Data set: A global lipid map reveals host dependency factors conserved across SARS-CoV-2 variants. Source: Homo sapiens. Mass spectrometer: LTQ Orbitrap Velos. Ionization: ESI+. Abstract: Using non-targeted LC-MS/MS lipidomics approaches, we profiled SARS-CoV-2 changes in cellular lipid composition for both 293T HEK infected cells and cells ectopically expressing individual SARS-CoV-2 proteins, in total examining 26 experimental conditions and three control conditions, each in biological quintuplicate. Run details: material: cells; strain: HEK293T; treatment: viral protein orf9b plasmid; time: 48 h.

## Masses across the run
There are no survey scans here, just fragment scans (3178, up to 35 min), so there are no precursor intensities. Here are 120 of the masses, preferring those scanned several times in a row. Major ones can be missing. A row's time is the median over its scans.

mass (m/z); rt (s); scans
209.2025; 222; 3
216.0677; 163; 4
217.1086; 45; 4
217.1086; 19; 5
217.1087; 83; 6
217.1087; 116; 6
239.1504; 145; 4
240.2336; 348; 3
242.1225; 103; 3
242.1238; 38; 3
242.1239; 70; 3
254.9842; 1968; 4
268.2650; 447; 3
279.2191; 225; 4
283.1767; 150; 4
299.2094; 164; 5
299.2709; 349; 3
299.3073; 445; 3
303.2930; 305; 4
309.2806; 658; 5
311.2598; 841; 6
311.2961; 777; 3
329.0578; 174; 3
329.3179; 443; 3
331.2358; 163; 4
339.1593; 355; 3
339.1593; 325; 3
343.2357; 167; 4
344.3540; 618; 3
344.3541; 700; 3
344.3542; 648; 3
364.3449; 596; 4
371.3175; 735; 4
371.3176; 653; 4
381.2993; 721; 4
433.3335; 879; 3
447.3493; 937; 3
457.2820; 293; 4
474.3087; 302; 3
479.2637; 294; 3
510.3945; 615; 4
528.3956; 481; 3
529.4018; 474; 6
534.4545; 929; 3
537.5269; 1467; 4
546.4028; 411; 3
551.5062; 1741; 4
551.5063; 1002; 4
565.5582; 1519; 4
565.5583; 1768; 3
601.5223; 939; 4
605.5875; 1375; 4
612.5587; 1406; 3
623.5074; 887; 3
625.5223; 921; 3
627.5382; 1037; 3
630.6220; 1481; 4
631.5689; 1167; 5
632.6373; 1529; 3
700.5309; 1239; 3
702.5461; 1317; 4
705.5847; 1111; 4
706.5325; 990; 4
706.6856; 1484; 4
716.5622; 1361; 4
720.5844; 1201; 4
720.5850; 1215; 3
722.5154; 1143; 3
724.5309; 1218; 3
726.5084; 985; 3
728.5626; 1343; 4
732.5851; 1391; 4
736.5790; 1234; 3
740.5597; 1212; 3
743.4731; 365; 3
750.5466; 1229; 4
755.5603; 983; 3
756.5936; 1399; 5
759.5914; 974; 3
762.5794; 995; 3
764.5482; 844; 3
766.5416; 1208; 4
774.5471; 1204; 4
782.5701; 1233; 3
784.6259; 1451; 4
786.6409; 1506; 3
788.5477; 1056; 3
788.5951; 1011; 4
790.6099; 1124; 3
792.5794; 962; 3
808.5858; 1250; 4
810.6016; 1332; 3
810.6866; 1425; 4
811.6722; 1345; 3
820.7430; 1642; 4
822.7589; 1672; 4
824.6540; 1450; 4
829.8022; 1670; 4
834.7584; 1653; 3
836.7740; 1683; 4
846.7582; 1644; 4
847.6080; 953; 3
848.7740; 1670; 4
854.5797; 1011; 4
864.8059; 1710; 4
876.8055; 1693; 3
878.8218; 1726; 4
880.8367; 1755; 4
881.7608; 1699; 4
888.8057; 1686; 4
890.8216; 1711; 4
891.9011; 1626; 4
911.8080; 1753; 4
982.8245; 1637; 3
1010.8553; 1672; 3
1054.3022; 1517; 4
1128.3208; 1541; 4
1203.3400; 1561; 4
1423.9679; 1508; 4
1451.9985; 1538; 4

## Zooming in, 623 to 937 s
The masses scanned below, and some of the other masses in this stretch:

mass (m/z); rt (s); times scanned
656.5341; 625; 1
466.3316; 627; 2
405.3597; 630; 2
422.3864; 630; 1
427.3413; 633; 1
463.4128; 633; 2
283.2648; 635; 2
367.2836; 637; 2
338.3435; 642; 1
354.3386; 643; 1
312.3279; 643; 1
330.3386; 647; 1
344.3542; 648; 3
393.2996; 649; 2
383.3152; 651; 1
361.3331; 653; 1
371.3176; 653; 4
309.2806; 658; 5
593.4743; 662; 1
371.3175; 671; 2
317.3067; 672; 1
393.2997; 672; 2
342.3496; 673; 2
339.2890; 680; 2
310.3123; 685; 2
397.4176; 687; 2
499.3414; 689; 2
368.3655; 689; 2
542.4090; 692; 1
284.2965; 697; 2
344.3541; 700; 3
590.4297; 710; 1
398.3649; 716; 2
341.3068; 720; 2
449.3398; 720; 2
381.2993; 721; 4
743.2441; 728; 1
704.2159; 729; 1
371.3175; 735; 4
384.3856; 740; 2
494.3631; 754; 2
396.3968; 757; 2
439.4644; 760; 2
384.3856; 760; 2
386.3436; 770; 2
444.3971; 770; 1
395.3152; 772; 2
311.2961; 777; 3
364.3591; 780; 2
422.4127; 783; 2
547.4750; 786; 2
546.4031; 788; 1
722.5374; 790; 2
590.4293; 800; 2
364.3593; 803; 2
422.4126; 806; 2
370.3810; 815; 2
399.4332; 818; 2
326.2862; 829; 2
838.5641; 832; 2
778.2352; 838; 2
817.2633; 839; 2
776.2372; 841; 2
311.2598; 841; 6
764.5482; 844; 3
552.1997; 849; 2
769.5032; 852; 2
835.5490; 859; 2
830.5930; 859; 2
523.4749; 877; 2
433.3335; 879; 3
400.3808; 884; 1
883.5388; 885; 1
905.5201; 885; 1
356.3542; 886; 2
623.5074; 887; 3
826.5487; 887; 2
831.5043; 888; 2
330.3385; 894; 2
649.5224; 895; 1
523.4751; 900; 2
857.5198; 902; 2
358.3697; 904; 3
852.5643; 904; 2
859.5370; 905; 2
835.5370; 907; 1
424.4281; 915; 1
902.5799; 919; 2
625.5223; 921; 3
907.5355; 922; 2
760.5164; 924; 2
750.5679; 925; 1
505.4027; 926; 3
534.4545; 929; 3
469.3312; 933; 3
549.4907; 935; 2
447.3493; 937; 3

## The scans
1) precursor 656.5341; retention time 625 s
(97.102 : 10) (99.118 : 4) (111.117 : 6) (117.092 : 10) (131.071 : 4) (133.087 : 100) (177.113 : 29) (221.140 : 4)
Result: [M+NH4]+ of C34H70O10; a weak lead is CCCCCCCCCCCCCCCCOCCOCCOCCOCCOCCOCCOCCOCCOCCO or something close to it. Estimated probability 0.62. Likely class: Organooxygen compounds.
Annotated peaks: 97.102 C7H13+ | 111.117 C8H15+ | 117.092 C6H13O2+ | 131.071 C6H11O3+

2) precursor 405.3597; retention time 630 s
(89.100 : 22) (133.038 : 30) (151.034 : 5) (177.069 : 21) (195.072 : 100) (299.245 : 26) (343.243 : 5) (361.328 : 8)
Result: Ion formula C23H49O5+; adduct and structure open. A better scan would help confirm this. Some main peaks are unassigned, so the spectrum may be mixed.

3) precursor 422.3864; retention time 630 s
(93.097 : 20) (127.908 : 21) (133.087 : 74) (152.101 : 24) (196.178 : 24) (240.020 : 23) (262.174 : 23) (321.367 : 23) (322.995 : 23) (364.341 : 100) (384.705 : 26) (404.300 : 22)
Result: Ion formula probably C23H52NO5+. A better scan would help confirm this.

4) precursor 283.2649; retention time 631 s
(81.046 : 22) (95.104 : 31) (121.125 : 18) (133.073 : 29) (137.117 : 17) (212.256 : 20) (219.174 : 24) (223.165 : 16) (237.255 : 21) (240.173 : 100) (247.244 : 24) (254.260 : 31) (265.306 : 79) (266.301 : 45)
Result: Ion formula probably C18H35O2+. A better scan would help confirm this. Some main peaks are unassigned, so the spectrum may be mixed.

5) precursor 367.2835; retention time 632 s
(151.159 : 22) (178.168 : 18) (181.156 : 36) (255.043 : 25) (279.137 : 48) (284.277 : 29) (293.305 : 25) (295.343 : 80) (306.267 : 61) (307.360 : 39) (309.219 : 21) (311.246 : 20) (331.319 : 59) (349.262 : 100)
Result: Ion formula probably C20H40NaO4+. Another ion of the same compound would help confirm this. Some main peaks are unassigned, so the spectrum may be mixed.

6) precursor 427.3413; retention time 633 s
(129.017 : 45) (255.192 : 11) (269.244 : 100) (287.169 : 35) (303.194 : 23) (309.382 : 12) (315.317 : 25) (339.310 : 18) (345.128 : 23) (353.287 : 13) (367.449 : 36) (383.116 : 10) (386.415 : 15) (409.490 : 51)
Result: Ion formula C23H48NaO5+; adduct and structure open. Another ion of the same compound would help confirm this.

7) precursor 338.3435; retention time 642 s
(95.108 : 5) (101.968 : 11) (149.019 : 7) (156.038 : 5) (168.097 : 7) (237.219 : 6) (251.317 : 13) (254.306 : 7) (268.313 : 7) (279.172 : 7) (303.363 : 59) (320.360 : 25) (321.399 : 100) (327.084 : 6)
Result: Ion formula probably C22H44NO+. A better scan would help confirm this. Some main peaks are unassigned, so the spectrum may be mixed.

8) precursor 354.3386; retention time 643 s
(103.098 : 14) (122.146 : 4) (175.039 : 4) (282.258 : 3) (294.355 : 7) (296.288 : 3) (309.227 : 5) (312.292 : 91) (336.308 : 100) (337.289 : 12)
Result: Ion formula probably C22H44NO2+. Some main peaks are unassigned, so the spectrum may be mixed.

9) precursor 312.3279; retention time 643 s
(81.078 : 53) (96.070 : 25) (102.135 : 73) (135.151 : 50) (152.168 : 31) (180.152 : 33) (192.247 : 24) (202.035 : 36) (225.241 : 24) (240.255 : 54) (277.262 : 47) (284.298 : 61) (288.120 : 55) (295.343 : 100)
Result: Ion formula probably C20H42NO+. A better scan would help confirm this. Some main peaks are unassigned, so the spectrum may be mixed.

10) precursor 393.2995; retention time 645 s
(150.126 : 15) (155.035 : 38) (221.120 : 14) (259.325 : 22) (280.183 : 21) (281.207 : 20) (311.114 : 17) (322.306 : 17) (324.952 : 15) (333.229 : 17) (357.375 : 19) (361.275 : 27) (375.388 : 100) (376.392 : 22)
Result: Ion formula C22H42NaO4+; adduct and structure open. Another ion of the same compound would help confirm this. Some main peaks are unassigned, so the spectrum may be mixed.

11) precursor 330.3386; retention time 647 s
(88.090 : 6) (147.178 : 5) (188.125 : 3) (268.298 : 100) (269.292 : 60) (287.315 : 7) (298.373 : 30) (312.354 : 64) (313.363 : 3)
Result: Ion formula C20H44NO2+; adduct and structure open. A better scan would help confirm this. Some main peaks are unassigned, so the spectrum may be mixed.

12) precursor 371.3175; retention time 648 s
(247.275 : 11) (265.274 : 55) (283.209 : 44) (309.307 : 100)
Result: Ion formula C22H43O4+; adduct and structure open. A better scan would help confirm this. Some main peaks are unassigned, so the spectrum may be mixed.

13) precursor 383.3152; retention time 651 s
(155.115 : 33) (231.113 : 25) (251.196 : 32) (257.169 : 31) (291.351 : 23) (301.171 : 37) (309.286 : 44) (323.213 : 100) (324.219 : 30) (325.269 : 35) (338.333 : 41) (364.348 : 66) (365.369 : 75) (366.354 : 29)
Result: Ion formula C21H44NaO4+; adduct and structure open. Another ion of the same compound would help confirm this. Some main peaks are unassigned, so the spectrum may be mixed.

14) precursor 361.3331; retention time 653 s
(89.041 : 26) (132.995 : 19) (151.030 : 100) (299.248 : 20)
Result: Ion formula C21H45O4+; adduct and structure open. A better scan would help confirm this. Some main peaks are unassigned, so the spectrum may be mixed.

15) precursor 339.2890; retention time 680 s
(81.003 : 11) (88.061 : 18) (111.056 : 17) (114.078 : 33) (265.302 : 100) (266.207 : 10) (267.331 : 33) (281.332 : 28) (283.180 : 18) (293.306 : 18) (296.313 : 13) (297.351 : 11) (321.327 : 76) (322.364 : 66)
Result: Ion formula probably C19H40NaO3+. Another ion of the same compound would help confirm this. Some main peaks are unassigned, so the spectrum may be mixed.

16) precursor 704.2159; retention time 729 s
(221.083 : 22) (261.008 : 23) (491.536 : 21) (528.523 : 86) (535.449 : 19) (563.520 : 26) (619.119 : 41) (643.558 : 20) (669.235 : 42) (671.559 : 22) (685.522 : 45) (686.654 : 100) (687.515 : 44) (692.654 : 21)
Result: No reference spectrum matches. No confident formula.

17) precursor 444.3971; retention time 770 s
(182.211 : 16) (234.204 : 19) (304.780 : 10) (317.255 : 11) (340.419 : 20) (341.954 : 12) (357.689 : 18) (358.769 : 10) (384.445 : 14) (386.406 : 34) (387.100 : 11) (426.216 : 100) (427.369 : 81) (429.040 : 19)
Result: Ion formula probably C28H50N3O+. Some main peaks are unassigned, so the spectrum may be mixed.

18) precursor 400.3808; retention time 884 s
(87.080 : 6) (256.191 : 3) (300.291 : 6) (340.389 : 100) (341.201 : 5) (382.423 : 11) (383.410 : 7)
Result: Ion formula C24H50NO3+; adduct and structure open. A better scan would help confirm this. Some main peaks are unassigned, so the spectrum may be mixed.

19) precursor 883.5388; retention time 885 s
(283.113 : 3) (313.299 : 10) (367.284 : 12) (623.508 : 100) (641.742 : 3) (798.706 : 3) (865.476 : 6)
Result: Tentatively the lipid PI 38:6 (C47H79O13P, [M+H]+). A better scan would help confirm this. Estimated probability 0.69.
Annotated peaks: 623.508 C41H67O4+

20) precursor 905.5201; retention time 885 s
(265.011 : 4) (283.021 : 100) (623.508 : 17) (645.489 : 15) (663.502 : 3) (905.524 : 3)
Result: Elutes with scan 19, and together they fit one molecule, C47H79O13P, as [M+H]+ there and [M+Na]+ here. [M+Na]+ of PI 38:6, C47H79O13P. Estimated probability 0.98.
Annotated peaks: 265.011 C6H11NaO8P+ | 283.021 C6H13NaO9P+ | 623.508 C41H67O4+ | 905.524 precursor

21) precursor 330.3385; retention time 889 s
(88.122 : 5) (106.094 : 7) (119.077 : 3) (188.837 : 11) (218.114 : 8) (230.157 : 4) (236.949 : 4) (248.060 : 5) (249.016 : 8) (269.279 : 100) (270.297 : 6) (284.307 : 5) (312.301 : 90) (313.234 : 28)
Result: Ion formula probably C20H44NO2+. Some main peaks are unassigned, so the spectrum may be mixed.

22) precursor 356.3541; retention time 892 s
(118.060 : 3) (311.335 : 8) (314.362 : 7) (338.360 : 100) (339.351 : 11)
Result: Ion formula C22H46NO2+; adduct and structure open. Some main peaks are unassigned, so the spectrum may be mixed.

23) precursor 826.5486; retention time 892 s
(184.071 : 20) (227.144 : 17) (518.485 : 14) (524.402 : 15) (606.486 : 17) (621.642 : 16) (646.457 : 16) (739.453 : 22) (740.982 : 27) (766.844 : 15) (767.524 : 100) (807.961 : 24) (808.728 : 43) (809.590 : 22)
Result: Ion formula probably C41H81NO13P+. Another ion of the same compound would help confirm this.

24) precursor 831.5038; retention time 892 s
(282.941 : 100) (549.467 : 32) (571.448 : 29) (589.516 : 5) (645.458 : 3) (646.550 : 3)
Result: Ion formula probably C41H77NaO13P+. A better scan would help confirm this. Some main peaks are unassigned, so the spectrum may be mixed.

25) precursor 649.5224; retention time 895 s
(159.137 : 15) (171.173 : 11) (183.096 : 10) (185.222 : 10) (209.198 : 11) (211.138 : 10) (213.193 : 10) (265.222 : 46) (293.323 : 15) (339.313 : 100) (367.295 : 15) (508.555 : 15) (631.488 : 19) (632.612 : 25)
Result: Ion formula probably C43H69O4+. A better scan would help confirm this. Some main peaks are unassigned, so the spectrum may be mixed.

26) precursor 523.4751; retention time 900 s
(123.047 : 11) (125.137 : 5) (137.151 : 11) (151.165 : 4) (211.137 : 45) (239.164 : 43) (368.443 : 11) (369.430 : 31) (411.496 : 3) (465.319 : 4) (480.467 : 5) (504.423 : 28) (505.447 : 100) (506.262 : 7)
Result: Ion formula C33H63O4+; adduct and structure open. A better scan would help confirm this. Some main peaks are unassigned, so the spectrum may be mixed.

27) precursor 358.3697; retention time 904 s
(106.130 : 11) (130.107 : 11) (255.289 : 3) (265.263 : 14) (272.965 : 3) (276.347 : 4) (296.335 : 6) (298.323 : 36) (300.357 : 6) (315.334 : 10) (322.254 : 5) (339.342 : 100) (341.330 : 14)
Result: Ion formula C22H48NO2+; adduct and structure open.

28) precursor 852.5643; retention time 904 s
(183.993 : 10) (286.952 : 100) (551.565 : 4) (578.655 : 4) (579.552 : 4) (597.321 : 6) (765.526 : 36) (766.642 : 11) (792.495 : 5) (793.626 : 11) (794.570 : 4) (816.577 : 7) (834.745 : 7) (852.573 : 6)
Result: Ion formula probably C48H79NNaO10+. Another ion of the same compound would help confirm this. Some main peaks are unassigned, so the spectrum may be mixed.

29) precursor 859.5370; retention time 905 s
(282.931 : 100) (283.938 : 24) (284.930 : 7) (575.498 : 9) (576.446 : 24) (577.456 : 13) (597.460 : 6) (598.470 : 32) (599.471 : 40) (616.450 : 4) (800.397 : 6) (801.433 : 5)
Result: Ion formula probably C45H80O13P+. A better scan would help confirm this. Some main peaks are unassigned, so the spectrum may be mixed.

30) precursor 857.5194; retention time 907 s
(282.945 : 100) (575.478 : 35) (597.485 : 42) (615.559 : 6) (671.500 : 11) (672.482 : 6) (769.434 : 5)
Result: Ion formula probably C43H79NaO13P+. A better scan would help confirm this.

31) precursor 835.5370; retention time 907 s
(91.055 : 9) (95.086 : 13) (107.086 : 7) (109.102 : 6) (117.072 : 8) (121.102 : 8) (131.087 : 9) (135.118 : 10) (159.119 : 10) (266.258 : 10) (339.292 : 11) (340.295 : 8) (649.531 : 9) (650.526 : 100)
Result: Ion formula probably C48H76NaO10+. A better scan would help confirm this. Estimated probability 0.69.
Annotated peaks: 91.055 C7H7+ | 95.086 C7H11+ | 107.086 C8H11+ | 109.102 C8H13+ | 121.102 C9H13+ | 131.087 C10H11+ | 135.118 C10H15+ | 339.292 C21H39O3+ | 650.526 C41H71NaO4+•

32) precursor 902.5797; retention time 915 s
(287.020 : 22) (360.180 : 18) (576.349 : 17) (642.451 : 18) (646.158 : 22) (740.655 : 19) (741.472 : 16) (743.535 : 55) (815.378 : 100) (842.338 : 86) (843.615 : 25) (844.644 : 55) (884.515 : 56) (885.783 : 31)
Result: Ion formula probably C47H85NO13P+. Some main peaks are unassigned, so the spectrum may be mixed.

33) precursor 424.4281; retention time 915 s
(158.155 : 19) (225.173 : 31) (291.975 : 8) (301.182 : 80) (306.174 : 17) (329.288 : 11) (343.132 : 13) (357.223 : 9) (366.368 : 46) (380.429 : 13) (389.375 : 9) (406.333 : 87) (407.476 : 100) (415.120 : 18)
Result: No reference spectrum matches. No confident formula. Fragments with one fitting formula: 158.155 C9H20NO+.

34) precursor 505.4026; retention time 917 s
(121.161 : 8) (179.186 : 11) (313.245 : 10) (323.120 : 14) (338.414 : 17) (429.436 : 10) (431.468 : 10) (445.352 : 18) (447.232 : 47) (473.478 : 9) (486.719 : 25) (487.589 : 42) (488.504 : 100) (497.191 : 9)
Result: Ion formula probably C30H53N2O4+. A better scan would help confirm this. Some main peaks are unassigned, so the spectrum may be mixed.

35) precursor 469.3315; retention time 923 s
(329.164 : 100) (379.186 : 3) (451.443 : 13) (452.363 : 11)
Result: Ion formula probably C28H46NaO4+. Another ion of the same compound would help confirm this. Some main peaks are unassigned, so the spectrum may be mixed.

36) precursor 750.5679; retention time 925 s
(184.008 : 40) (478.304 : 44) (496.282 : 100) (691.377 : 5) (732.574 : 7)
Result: Ion formula probably C40H81NO9P+. Estimated probability 0.56.

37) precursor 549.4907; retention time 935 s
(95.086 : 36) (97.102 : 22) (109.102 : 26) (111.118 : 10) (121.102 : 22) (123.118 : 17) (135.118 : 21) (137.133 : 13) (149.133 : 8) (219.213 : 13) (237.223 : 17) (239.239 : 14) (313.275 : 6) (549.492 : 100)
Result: Ion formula C35H65O4+; adduct and structure open. Estimated probability 0.99. Likely class: Glycerolipids.
Annotated peaks: 95.086 C7H11+ | 97.102 C7H13+ | 109.102 C8H13+ | 111.118 C8H15+ | 121.102 C9H13+ | 123.118 C9H15+ | 135.118 C10H15+ | 137.133 C10H17+ | 149.133 C11H17+ | 219.213 C16H27+ | 237.223 C16H29O+ | 239.239 C16H31O+ | 313.275 C19H37O3+ | 549.492 precursor

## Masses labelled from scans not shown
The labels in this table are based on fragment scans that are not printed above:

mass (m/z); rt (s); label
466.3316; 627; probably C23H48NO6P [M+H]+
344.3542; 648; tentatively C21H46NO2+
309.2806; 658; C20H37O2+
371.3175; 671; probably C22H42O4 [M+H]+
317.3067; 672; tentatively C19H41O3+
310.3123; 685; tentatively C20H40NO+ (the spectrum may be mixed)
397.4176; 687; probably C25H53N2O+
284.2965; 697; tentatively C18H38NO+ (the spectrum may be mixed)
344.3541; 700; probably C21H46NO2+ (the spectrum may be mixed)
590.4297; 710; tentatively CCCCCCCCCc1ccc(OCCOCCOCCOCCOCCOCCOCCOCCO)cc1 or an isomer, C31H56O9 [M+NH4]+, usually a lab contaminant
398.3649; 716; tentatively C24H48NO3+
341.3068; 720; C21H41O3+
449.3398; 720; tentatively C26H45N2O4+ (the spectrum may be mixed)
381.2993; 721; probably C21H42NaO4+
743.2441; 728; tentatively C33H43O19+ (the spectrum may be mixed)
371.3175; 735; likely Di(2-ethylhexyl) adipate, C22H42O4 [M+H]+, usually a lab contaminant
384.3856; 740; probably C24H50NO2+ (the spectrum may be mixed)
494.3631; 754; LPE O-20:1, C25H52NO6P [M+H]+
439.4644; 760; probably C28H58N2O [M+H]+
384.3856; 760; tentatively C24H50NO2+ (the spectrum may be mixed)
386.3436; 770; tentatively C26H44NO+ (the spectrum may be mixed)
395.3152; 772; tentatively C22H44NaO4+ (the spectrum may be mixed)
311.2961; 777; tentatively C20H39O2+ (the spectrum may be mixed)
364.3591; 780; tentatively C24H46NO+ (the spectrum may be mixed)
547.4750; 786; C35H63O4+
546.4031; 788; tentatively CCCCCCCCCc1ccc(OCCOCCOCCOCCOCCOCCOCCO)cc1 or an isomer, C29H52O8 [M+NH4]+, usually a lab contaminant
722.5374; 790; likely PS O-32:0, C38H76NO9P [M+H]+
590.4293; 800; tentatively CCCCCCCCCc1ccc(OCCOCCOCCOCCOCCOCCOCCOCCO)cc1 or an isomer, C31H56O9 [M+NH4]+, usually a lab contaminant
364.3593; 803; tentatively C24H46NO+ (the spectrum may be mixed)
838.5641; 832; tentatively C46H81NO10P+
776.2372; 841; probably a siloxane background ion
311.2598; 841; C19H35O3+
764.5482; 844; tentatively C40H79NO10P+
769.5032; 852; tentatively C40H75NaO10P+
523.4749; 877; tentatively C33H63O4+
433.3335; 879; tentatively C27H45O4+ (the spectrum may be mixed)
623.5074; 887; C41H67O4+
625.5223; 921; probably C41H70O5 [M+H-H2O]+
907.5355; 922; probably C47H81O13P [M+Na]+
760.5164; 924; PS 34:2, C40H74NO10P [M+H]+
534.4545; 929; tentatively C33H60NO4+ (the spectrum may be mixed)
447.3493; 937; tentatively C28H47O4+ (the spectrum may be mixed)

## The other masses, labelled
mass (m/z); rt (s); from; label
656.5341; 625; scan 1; tentatively CCCCCCCCCCCCCCCCOCCOCCOCCOCCOCCOCCOCCOCCOCCO or an isomer, C34H70O10 [M+NH4]+, usually a lab contaminant
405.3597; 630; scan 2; probably C23H49O5+ (the spectrum may be mixed)
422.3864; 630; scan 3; tentatively C23H52NO5+
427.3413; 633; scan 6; probably C23H48NaO5+
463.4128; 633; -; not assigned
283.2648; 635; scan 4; tentatively C18H35O2+ (the spectrum may be mixed)
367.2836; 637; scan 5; tentatively C20H40NaO4+ (the spectrum may be mixed)
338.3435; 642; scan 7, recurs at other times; tentatively C22H44NO+ (the spectrum may be mixed) (perhaps background, or a peak's tail)
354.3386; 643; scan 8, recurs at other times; tentatively C22H44NO2+ (the spectrum may be mixed) (perhaps background, or a peak's tail)
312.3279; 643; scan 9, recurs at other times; tentatively C20H42NO+ (the spectrum may be mixed) (perhaps background, or a peak's tail)
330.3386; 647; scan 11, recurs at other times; probably C20H44NO2+ (the spectrum may be mixed) (perhaps background, or a peak's tail)
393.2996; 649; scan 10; probably C22H42NaO4+ (the spectrum may be mixed)
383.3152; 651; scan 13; probably C21H44NaO4+ (the spectrum may be mixed)
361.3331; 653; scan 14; probably C21H45O4+ (the spectrum may be mixed)
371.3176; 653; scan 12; probably C22H43O4+ (the spectrum may be mixed)
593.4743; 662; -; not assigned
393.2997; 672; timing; probably [M+Na]+ of the molecule that gives 371.3175 (C22H42O4)
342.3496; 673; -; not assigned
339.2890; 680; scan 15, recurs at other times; tentatively C19H40NaO3+ (the spectrum may be mixed) (perhaps background, or a peak's tail)
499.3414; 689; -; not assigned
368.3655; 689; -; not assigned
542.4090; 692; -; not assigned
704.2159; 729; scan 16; not assigned
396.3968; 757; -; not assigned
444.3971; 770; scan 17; tentatively C28H50N3O+ (the spectrum may be mixed)
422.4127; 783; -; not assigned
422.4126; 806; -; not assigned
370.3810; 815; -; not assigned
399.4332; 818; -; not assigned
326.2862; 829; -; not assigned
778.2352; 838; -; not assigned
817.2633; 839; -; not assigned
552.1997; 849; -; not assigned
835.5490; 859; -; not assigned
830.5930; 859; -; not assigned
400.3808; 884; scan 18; probably C24H50NO3+ (the spectrum may be mixed)
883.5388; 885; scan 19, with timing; probably [M+H]+ of the molecule that gives 905.5201 (PI 38:6)
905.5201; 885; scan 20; PI 38:6, C47H79O13P [M+Na]+
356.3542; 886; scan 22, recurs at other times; probably C22H46NO2+ (the spectrum may be mixed) (perhaps background, or a peak's tail)
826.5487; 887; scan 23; tentatively C41H81NO13P+
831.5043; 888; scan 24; tentatively C41H77NaO13P+ (the spectrum may be mixed)
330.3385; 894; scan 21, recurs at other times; tentatively C20H44NO2+ (the spectrum may be mixed) (perhaps background, or a peak's tail)
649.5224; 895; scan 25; tentatively C43H69O4+ (the spectrum may be mixed)
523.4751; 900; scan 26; probably C33H63O4+ (the spectrum may be mixed)
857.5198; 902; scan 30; tentatively C43H79NaO13P+
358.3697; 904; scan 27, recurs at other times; probably C22H48NO2+ (perhaps background, or a peak's tail)
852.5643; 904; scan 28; tentatively C48H79NNaO10+ (the spectrum may be mixed)
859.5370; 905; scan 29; tentatively C45H80O13P+ (the spectrum may be mixed)
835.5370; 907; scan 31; tentatively C48H76NaO10+
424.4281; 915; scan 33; not assigned
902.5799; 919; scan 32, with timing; probably [M+NH4]+ of the molecule that gives 907.5355 (C47H81O13P)
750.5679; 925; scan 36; tentatively C40H81NO9P+
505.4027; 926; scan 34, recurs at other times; tentatively C30H53N2O4+ (the spectrum may be mixed) (perhaps background, or a peak's tail)
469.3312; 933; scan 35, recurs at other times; tentatively C28H46NaO4+ (the spectrum may be mixed) (perhaps background, or a peak's tail)
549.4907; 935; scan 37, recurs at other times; C35H65O4+ (perhaps background, or a peak's tail)

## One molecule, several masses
- At 671 s, 2 masses probably come from one molecule, C22H42O4: 371.3175 [M+H]+ and 393.2997 [M+Na]+.
- At 885 s, 2 masses probably come from one molecule, PI 38:6 (C47H79O13P): 905.5201 [M+Na]+ and 883.5388 [M+H]+.
- At 922 s, 2 masses probably come from one molecule, C47H81O13P: 907.5355 [M+Na]+ and 902.5799 [M+NH4]+.